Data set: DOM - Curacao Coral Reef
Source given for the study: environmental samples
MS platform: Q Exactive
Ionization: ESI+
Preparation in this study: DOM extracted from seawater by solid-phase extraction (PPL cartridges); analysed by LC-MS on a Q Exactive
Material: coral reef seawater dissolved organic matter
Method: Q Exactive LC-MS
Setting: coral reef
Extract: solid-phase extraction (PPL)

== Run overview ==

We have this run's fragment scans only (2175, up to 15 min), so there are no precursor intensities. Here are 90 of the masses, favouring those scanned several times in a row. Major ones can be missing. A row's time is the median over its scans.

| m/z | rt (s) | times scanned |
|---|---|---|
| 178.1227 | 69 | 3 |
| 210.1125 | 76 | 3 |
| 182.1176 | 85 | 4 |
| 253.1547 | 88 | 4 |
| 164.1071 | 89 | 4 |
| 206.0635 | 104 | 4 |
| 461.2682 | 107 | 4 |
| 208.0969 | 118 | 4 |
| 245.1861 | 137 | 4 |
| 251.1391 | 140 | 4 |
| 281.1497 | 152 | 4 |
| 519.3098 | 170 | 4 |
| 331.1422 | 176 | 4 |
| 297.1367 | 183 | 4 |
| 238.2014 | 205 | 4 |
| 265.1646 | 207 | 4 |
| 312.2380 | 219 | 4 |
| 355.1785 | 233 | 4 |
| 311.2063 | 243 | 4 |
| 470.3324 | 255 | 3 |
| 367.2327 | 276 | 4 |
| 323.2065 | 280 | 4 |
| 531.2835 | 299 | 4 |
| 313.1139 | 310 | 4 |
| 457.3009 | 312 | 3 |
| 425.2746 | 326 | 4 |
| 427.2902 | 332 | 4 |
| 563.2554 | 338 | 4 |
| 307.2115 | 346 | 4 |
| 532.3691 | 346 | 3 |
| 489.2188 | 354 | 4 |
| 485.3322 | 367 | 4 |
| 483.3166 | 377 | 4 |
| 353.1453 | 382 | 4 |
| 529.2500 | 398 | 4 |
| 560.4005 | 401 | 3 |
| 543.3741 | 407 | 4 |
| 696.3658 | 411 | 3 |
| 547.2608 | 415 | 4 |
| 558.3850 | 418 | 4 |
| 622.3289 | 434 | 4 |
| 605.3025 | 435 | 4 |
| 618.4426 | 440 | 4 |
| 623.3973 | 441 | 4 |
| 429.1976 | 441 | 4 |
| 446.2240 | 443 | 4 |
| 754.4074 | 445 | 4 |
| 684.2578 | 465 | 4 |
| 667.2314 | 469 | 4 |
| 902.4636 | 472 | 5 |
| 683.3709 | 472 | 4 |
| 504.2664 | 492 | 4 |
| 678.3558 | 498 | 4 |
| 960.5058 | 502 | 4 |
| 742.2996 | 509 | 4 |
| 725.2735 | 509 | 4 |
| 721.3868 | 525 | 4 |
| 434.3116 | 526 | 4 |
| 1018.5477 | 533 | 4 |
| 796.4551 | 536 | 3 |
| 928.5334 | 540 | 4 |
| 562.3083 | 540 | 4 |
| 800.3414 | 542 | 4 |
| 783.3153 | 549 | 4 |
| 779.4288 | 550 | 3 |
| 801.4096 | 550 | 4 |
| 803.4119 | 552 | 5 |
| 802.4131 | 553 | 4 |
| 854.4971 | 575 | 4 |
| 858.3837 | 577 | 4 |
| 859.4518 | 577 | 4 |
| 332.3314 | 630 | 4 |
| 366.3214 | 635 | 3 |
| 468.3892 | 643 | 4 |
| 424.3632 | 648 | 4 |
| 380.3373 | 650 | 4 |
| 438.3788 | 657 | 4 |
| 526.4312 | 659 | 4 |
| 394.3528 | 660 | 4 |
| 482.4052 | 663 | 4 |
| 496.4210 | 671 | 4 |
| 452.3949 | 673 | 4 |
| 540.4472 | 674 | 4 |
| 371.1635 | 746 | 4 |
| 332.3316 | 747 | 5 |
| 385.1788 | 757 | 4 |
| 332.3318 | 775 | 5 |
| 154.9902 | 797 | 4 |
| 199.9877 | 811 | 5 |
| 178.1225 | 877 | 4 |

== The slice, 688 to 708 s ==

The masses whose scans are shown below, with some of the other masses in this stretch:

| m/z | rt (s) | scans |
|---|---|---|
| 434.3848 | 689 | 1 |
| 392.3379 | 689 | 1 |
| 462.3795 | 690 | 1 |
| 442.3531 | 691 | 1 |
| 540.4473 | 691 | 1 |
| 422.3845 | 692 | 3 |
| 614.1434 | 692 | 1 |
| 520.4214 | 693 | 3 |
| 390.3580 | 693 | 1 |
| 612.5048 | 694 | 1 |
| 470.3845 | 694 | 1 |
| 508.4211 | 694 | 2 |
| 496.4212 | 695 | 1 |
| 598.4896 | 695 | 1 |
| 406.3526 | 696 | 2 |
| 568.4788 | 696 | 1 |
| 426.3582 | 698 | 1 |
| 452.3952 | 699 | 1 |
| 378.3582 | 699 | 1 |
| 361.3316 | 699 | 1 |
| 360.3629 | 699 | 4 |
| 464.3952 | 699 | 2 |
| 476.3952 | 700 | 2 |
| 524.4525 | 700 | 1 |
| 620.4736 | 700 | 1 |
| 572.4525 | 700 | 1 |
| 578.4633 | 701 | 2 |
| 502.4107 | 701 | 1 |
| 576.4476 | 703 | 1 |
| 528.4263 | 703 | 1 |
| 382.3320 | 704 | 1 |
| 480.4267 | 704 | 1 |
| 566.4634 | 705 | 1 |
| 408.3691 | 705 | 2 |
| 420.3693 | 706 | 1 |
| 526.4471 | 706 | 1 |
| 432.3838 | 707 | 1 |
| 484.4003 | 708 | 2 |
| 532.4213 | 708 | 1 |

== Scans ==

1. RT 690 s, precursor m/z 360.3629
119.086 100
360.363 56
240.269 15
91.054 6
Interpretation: The ion is C25H46N+. (p = 1.00). Class: Benzene and substituted derivatives.
Peak formulas, by exact mass: m/z 91.054 C7H7+; m/z 119.086 C9H11+; m/z 240.269 C16H34N+; m/z 360.363 C25H46N+ (precursor)

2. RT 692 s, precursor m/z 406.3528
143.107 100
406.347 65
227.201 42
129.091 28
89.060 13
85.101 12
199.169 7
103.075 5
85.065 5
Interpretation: Candidate ion formulas, none certain: C22H48NO5+, score 0.81. Under C22H48NO5+: fragments: 199.169 C12H23O2+, 143.107 C8H15O2+, 129.091 C7H13O2+, 103.075 C5H11O2+, 85.101 C6H13+, 85.065 C5H9O+. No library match.

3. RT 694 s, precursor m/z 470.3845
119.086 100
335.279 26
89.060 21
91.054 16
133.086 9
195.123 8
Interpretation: Tentative composition C27H52NO5+. (p = 0.72).
Peak formulas, by exact mass: m/z 91.054 C7H7+; m/z 119.086 C9H11+; m/z 195.123 C8H19O5+; m/z 335.279 C18H39O5+

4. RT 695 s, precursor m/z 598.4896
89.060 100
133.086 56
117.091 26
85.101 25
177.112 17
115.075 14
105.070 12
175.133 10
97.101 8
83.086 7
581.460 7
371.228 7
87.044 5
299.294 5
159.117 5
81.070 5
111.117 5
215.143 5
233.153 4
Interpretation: Tentatively CCCCCCCCCCCCCCCOCCOCCOCCOCCOCCOCCOCCOCCO or a related isomer (C31H64O9, [M+NH4]+). (p = 0.65). Class: Organooxygen compounds.
Peak formulas, by exact mass: m/z 81.070 C6H9+; m/z 83.086 C6H11+; m/z 85.101 C6H13+; m/z 87.044 C4H7O2+; m/z 97.101 C7H13+; m/z 105.070 C8H9+; m/z 111.117 C8H15+; m/z 115.075 C6H11O2+; m/z 117.091 C6H13O2+; m/z 159.117 C12H15+; m/z 175.133 C9H19O3+; m/z 215.143 C15H19O+; m/z 233.153 C15H21O2+; m/z 299.294 C19H39O2+; m/z 371.228 C16H35O9+; m/z 581.460 C31H65O9+ (loss of NH3)

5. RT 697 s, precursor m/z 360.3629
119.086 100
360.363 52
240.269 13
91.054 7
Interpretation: The ion is C25H46N+. (p = 1.00). Class: Benzene and substituted derivatives.
Peak formulas, by exact mass: m/z 91.054 C7H7+; m/z 119.086 C9H11+; m/z 240.269 C16H34N+; m/z 360.363 C25H46N+ (precursor)

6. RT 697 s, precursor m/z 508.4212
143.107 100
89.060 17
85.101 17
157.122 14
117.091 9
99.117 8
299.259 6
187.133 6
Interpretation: Tentative composition C27H58NO7+. (p = 0.56).
Peak formulas, by exact mass: m/z 85.101 C6H13+; m/z 99.117 C7H15+; m/z 117.091 C6H13O2+; m/z 143.107 C8H15O2+; m/z 157.122 C9H17O2+; m/z 187.133 C10H19O3+

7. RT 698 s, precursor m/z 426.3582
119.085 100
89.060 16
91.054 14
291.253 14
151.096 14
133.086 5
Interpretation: The ion is C25H48NO4+. (p = 0.96).
Peak formulas, by exact mass: m/z 91.054 C7H7+; m/z 119.085 C9H11+; m/z 151.096 C6H15O4+; m/z 291.253 C16H35O4+

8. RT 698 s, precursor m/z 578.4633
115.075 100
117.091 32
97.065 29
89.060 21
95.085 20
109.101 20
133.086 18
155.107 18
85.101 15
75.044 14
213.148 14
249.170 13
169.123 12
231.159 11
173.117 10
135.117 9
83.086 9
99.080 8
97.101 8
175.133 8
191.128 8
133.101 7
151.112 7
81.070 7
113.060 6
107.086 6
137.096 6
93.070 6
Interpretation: Candidate ion formulas, none certain: C31H64NO8+, score 0.78. Top candidate: [M+NH4]+ of C31H60O8. Under C31H64NO8+: fragments: 249.170 C12H25O5+, 231.159 C12H23O4+, 213.148 C12H21O3+, 191.128 C9H19O4+, 175.133 C9H19O3+, 173.117 C9H17O3+, 169.123 C10H17O2+, 155.107 C9H15O2+, 151.112 C10H15O+, 137.096 C9H13O+, 135.117 C10H15+, 133.101 C10H13+, 117.091 C6H13O2+, 115.075 C6H11O2+, 113.060 C6H9O2+, 109.101 C8H13+, 107.086 C8H11+, 99.080 C6H11O+, 97.101 C7H13+, 97.065 C6H9O+, 95.085 C7H11+, 93.070 C7H9+, 85.101 C6H13+, 83.086 C6H11+, 81.070 C6H9+, 75.044 C3H7O2+. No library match.

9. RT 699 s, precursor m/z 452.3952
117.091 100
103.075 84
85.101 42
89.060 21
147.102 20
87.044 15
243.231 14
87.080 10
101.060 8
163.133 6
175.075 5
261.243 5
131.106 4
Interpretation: Ion C24H54NO6+, likely [M+NH4]+ of C24H50O6; structure open. (p = 0.89).
Peak formulas, by exact mass: m/z 85.101 C6H13+; m/z 87.044 C4H7O2+; m/z 87.080 C5H11O+; m/z 101.060 C5H9O2+; m/z 103.075 C5H11O2+; m/z 117.091 C6H13O2+; m/z 131.106 C7H15O2+; m/z 147.102 C7H15O3+; m/z 163.133 C8H19O3+; m/z 243.231 C15H31O2+; m/z 261.243 C15H33O3+

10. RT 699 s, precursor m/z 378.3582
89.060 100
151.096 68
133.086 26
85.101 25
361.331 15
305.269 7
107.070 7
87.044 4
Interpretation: Tentatively 2-[2-(2-pentadecoxyethoxy)ethoxy]ethanol, CCCCCCCCCCCCCCCOCCOCCOCCO or a related isomer (C21H44O4, [M+NH4]+). (p = 0.66). Class: Organooxygen compounds.
Peak formulas, by exact mass: m/z 85.101 C6H13+; m/z 87.044 C4H7O2+; m/z 107.070 C4H11O3+; m/z 151.096 C6H15O4+; m/z 305.269 C17H37O4+ (loss of C4H11N); m/z 361.331 C21H45O4+ (loss of NH3)

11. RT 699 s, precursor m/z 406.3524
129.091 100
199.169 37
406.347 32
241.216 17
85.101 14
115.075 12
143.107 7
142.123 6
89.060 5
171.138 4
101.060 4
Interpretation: Tentative composition C22H48NO5+. (p = 0.66).
Peak formulas, by exact mass: m/z 85.101 C6H13+; m/z 101.060 C5H9O2+; m/z 115.075 C6H11O2+; m/z 129.091 C7H13O2+; m/z 143.107 C8H15O2+; m/z 171.138 C10H19O2+; m/z 199.169 C12H23O2+

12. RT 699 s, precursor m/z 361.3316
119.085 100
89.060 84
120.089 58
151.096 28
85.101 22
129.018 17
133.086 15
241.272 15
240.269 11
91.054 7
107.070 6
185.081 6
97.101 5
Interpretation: Appears at about the same time as scan 10, and together they fit one molecule, C21H44O4, as [M+NH4]+ there and [M+H]+ here. The ion is then C21H45O4+.
Possible structures for C21H44O4 [M+H]+ (probability): 2-[2-(2-pentadecoxyethoxy)ethoxy]ethanol, CCCCCCCCCCCCCCCOCCOCCOCCO 34%; 2-[2-[2-(3,7,11-trimethyldodecoxy)ethoxy]ethoxy]ethanol, CC(C)CCCC(C)CCCC(C)CCOCCOCCOCCO 4%; other 62%
Peak formulas, by exact mass: m/z 85.101 C6H13+; m/z 91.054 C7H7+; m/z 97.101 C7H13+; m/z 107.070 C4H11O3+; m/z 119.085 C9H11+; m/z 151.096 C6H15O4+

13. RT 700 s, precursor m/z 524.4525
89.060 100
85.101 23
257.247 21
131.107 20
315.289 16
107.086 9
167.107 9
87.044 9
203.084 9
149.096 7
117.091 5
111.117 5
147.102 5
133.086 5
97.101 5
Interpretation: Tentatively CCCCCCCCCCCCCCOCC(C)OCC(C)OCCOCCOCCOCCO or a related isomer (C28H58O7, [M+NH4]+). (p = 0.50). Class: Organooxygen compounds.
Peak formulas, by exact mass: m/z 85.101 C6H13+; m/z 87.044 C4H7O2+; m/z 97.101 C7H13+; m/z 107.086 C8H11+; m/z 111.117 C8H15+; m/z 117.091 C6H13O2+; m/z 131.107 C7H15O2+; m/z 147.102 C7H15O3+; m/z 149.096 C10H13O+; m/z 167.107 C10H15O2+; m/z 257.247 C16H33O2+

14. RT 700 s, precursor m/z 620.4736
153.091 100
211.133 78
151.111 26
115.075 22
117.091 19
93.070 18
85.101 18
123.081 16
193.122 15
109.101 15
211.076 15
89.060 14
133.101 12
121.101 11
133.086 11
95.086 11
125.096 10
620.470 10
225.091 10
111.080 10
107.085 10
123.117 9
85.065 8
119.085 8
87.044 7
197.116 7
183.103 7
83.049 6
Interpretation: Tentative composition C33H66NO9+. (p = 0.57).
Peak formulas, by exact mass: m/z 83.049 C5H7O+; m/z 85.065 C5H9O+; m/z 85.101 C6H13+; m/z 87.044 C4H7O2+; m/z 93.070 C7H9+; m/z 95.086 C7H11+; m/z 107.085 C8H11+; m/z 109.101 C8H13+; m/z 111.080 C7H11O+; m/z 115.075 C6H11O2+; m/z 117.091 C6H13O2+; m/z 119.085 C9H11+; m/z 121.101 C9H13+; m/z 123.081 C8H11O+; m/z 123.117 C9H15+; m/z 125.096 C8H13O+; m/z 133.101 C10H13+; m/z 151.111 C10H15O+; m/z 153.091 C9H13O2+; m/z 193.122 C12H17O2+; m/z 211.076 C14H11O2+; m/z 211.133 C12H19O3+; m/z 225.091 C15H13O2+; m/z 620.470 C33H66NO9+ (precursor)

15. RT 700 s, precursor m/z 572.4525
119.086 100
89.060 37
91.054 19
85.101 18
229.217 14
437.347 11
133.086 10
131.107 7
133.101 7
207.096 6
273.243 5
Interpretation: Tentative composition C32H62NO7+. (p = 0.56).
Peak formulas, by exact mass: m/z 85.101 C6H13+; m/z 91.054 C7H7+; m/z 119.086 C9H11+; m/z 131.107 C7H15O2+; m/z 133.101 C10H13+; m/z 229.217 C14H29O2+; m/z 273.243 C16H33O3+; m/z 437.347 C23H49O7+

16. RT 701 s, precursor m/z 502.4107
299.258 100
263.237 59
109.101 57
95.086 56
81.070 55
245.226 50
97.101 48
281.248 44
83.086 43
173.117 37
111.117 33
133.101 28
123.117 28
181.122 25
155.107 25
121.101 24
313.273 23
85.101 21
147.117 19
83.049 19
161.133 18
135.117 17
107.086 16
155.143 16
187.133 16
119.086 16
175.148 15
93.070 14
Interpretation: Tentative composition C28H56NO6+. (p = 0.86).
Peak formulas, by exact mass: m/z 81.070 C6H9+; m/z 83.049 C5H7O+; m/z 83.086 C6H11+; m/z 85.101 C6H13+; m/z 93.070 C7H9+; m/z 95.086 C7H11+; m/z 97.101 C7H13+; m/z 107.086 C8H11+; m/z 109.101 C8H13+; m/z 111.117 C8H15+; m/z 119.086 C9H11+; m/z 121.101 C9H13+; m/z 123.117 C9H15+; m/z 133.101 C10H13+; m/z 135.117 C10H15+; m/z 147.117 C11H15+; m/z 155.107 C9H15O2+; m/z 155.143 C10H19O+; m/z 161.133 C12H17+; m/z 173.117 C9H17O3+; m/z 175.148 C13H19+; m/z 181.122 C11H17O2+; m/z 187.133 C10H19O3+; m/z 245.226 C18H29+; m/z 263.237 C18H31O+; m/z 281.248 C18H33O2+; m/z 299.258 C18H35O3+; m/z 313.273 C19H37O3+

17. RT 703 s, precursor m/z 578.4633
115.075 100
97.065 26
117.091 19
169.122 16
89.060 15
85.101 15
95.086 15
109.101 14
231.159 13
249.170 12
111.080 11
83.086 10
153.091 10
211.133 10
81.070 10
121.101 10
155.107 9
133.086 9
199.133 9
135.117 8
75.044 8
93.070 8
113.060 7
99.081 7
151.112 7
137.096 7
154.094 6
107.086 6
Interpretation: Candidate ion formulas, none certain: C31H64NO8+, score 0.80. Top candidate: [M+NH4]+ of C31H60O8. Under C31H64NO8+: fragments: 249.170 C12H25O5+, 231.159 C12H23O4+, 211.133 C12H19O3+, 199.133 C11H19O3+, 169.122 C10H17O2+, 155.107 C9H15O2+, 153.091 C9H13O2+, 151.112 C10H15O+, 137.096 C9H13O+, 135.117 C10H15+, 121.101 C9H13+, 117.091 C6H13O2+, 115.075 C6H11O2+, 113.060 C6H9O2+, 111.080 C7H11O+, 109.101 C8H13+, 107.086 C8H11+, 99.081 C6H11O+, 97.065 C6H9O+, 95.086 C7H11+, 93.070 C7H9+, 85.101 C6H13+, 83.086 C6H11+, 81.070 C6H9+, 75.044 C3H7O2+. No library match.

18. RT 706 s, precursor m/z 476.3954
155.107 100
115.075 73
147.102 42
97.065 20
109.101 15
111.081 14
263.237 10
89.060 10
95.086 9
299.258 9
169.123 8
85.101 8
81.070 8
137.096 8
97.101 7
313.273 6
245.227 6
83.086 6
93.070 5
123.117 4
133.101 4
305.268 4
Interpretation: Tentative composition C26H54NO6+. (p = 0.56).
Peak formulas, by exact mass: m/z 81.070 C6H9+; m/z 83.086 C6H11+; m/z 85.101 C6H13+; m/z 93.070 C7H9+; m/z 95.086 C7H11+; m/z 97.065 C6H9O+; m/z 97.101 C7H13+; m/z 109.101 C8H13+; m/z 111.081 C7H11O+; m/z 115.075 C6H11O2+; m/z 123.117 C9H15+; m/z 133.101 C10H13+; m/z 137.096 C9H13O+; m/z 147.102 C7H15O3+; m/z 155.107 C9H15O2+; m/z 169.123 C10H17O2+; m/z 245.227 C18H29+; m/z 299.258 C18H35O3+; m/z 305.268 C17H37O4+; m/z 313.273 C19H37O3+

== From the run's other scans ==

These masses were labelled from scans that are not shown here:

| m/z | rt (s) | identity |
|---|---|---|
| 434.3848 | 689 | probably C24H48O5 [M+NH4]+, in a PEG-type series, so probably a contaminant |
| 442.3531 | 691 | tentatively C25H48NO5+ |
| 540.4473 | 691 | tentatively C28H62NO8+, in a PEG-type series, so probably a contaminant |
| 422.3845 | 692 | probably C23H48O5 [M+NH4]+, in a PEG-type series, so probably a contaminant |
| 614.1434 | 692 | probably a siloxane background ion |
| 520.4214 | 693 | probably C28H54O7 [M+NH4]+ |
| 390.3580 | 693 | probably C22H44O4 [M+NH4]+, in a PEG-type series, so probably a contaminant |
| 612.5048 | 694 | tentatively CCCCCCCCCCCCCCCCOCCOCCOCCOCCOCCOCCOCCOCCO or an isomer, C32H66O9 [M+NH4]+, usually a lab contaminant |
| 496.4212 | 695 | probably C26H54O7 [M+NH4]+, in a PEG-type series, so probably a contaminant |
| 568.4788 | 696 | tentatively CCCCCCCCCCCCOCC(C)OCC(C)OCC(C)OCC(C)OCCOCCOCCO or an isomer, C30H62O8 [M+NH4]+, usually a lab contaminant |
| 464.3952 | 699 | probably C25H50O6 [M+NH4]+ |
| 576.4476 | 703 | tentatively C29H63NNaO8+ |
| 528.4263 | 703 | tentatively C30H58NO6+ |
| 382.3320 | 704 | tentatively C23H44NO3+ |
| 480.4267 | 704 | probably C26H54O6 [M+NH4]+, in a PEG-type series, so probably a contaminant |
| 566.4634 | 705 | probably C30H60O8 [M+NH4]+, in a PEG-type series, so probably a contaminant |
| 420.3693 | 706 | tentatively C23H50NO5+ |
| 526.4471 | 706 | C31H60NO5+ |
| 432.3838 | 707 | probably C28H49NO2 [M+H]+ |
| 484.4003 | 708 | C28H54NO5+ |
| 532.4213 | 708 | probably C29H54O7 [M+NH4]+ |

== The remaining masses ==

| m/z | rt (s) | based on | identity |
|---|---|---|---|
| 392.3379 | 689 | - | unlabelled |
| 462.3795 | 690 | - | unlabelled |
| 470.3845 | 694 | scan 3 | tentatively C27H52NO5+ |
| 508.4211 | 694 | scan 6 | tentatively C27H58NO7+ |
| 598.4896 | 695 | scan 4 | tentatively CCCCCCCCCCCCCCCOCCOCCOCCOCCOCCOCCOCCOCCO or an isomer, C31H64O9 [M+NH4]+, usually a lab contaminant |
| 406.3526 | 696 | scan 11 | tentatively C22H48NO5+, in a PEG-type series, so probably a contaminant |
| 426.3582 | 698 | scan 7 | C25H48NO4+ |
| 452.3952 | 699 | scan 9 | probably C24H50O6 [M+NH4]+, in a PEG-type series, so probably a contaminant |
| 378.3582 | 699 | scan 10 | tentatively 2-[2-(2-pentadecoxyethoxy)ethoxy]ethanol or an isomer, C21H44O4 [M+NH4]+, usually a lab contaminant |
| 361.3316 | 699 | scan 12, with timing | probably [M+H]+ of the molecule that gives 378.3582 (tentatively 2-[2-(2-pentadecoxyethoxy)ethoxy]ethanol or an isomer), usually a lab contaminant |
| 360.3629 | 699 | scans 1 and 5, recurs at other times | C25H46N+ (perhaps background, or a peak's tail) |
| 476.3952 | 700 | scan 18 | tentatively C26H54NO6+ |
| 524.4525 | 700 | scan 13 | tentatively CCCCCCCCCCCCCCOCC(C)OCC(C)OCCOCCOCCOCCO or an isomer, C28H58O7 [M+NH4]+, usually a lab contaminant |
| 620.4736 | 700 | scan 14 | tentatively C33H66NO9+ |
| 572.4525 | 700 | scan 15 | tentatively C32H62NO7+ |
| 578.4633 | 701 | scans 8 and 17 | unlabelled |
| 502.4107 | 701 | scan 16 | tentatively C28H56NO6+ |
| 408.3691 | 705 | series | probably an ethoxylated polymer, one of a series with steps of C2H4O |

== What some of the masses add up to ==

- At 699 s, 2 masses probably come from one molecule, tentatively 2-[2-(2-pentadecoxyethoxy)ethoxy]ethanol or an isomer (C21H44O4), usually a lab contaminant: 378.3582 [M+NH4]+ and 361.3316 [M+H]+.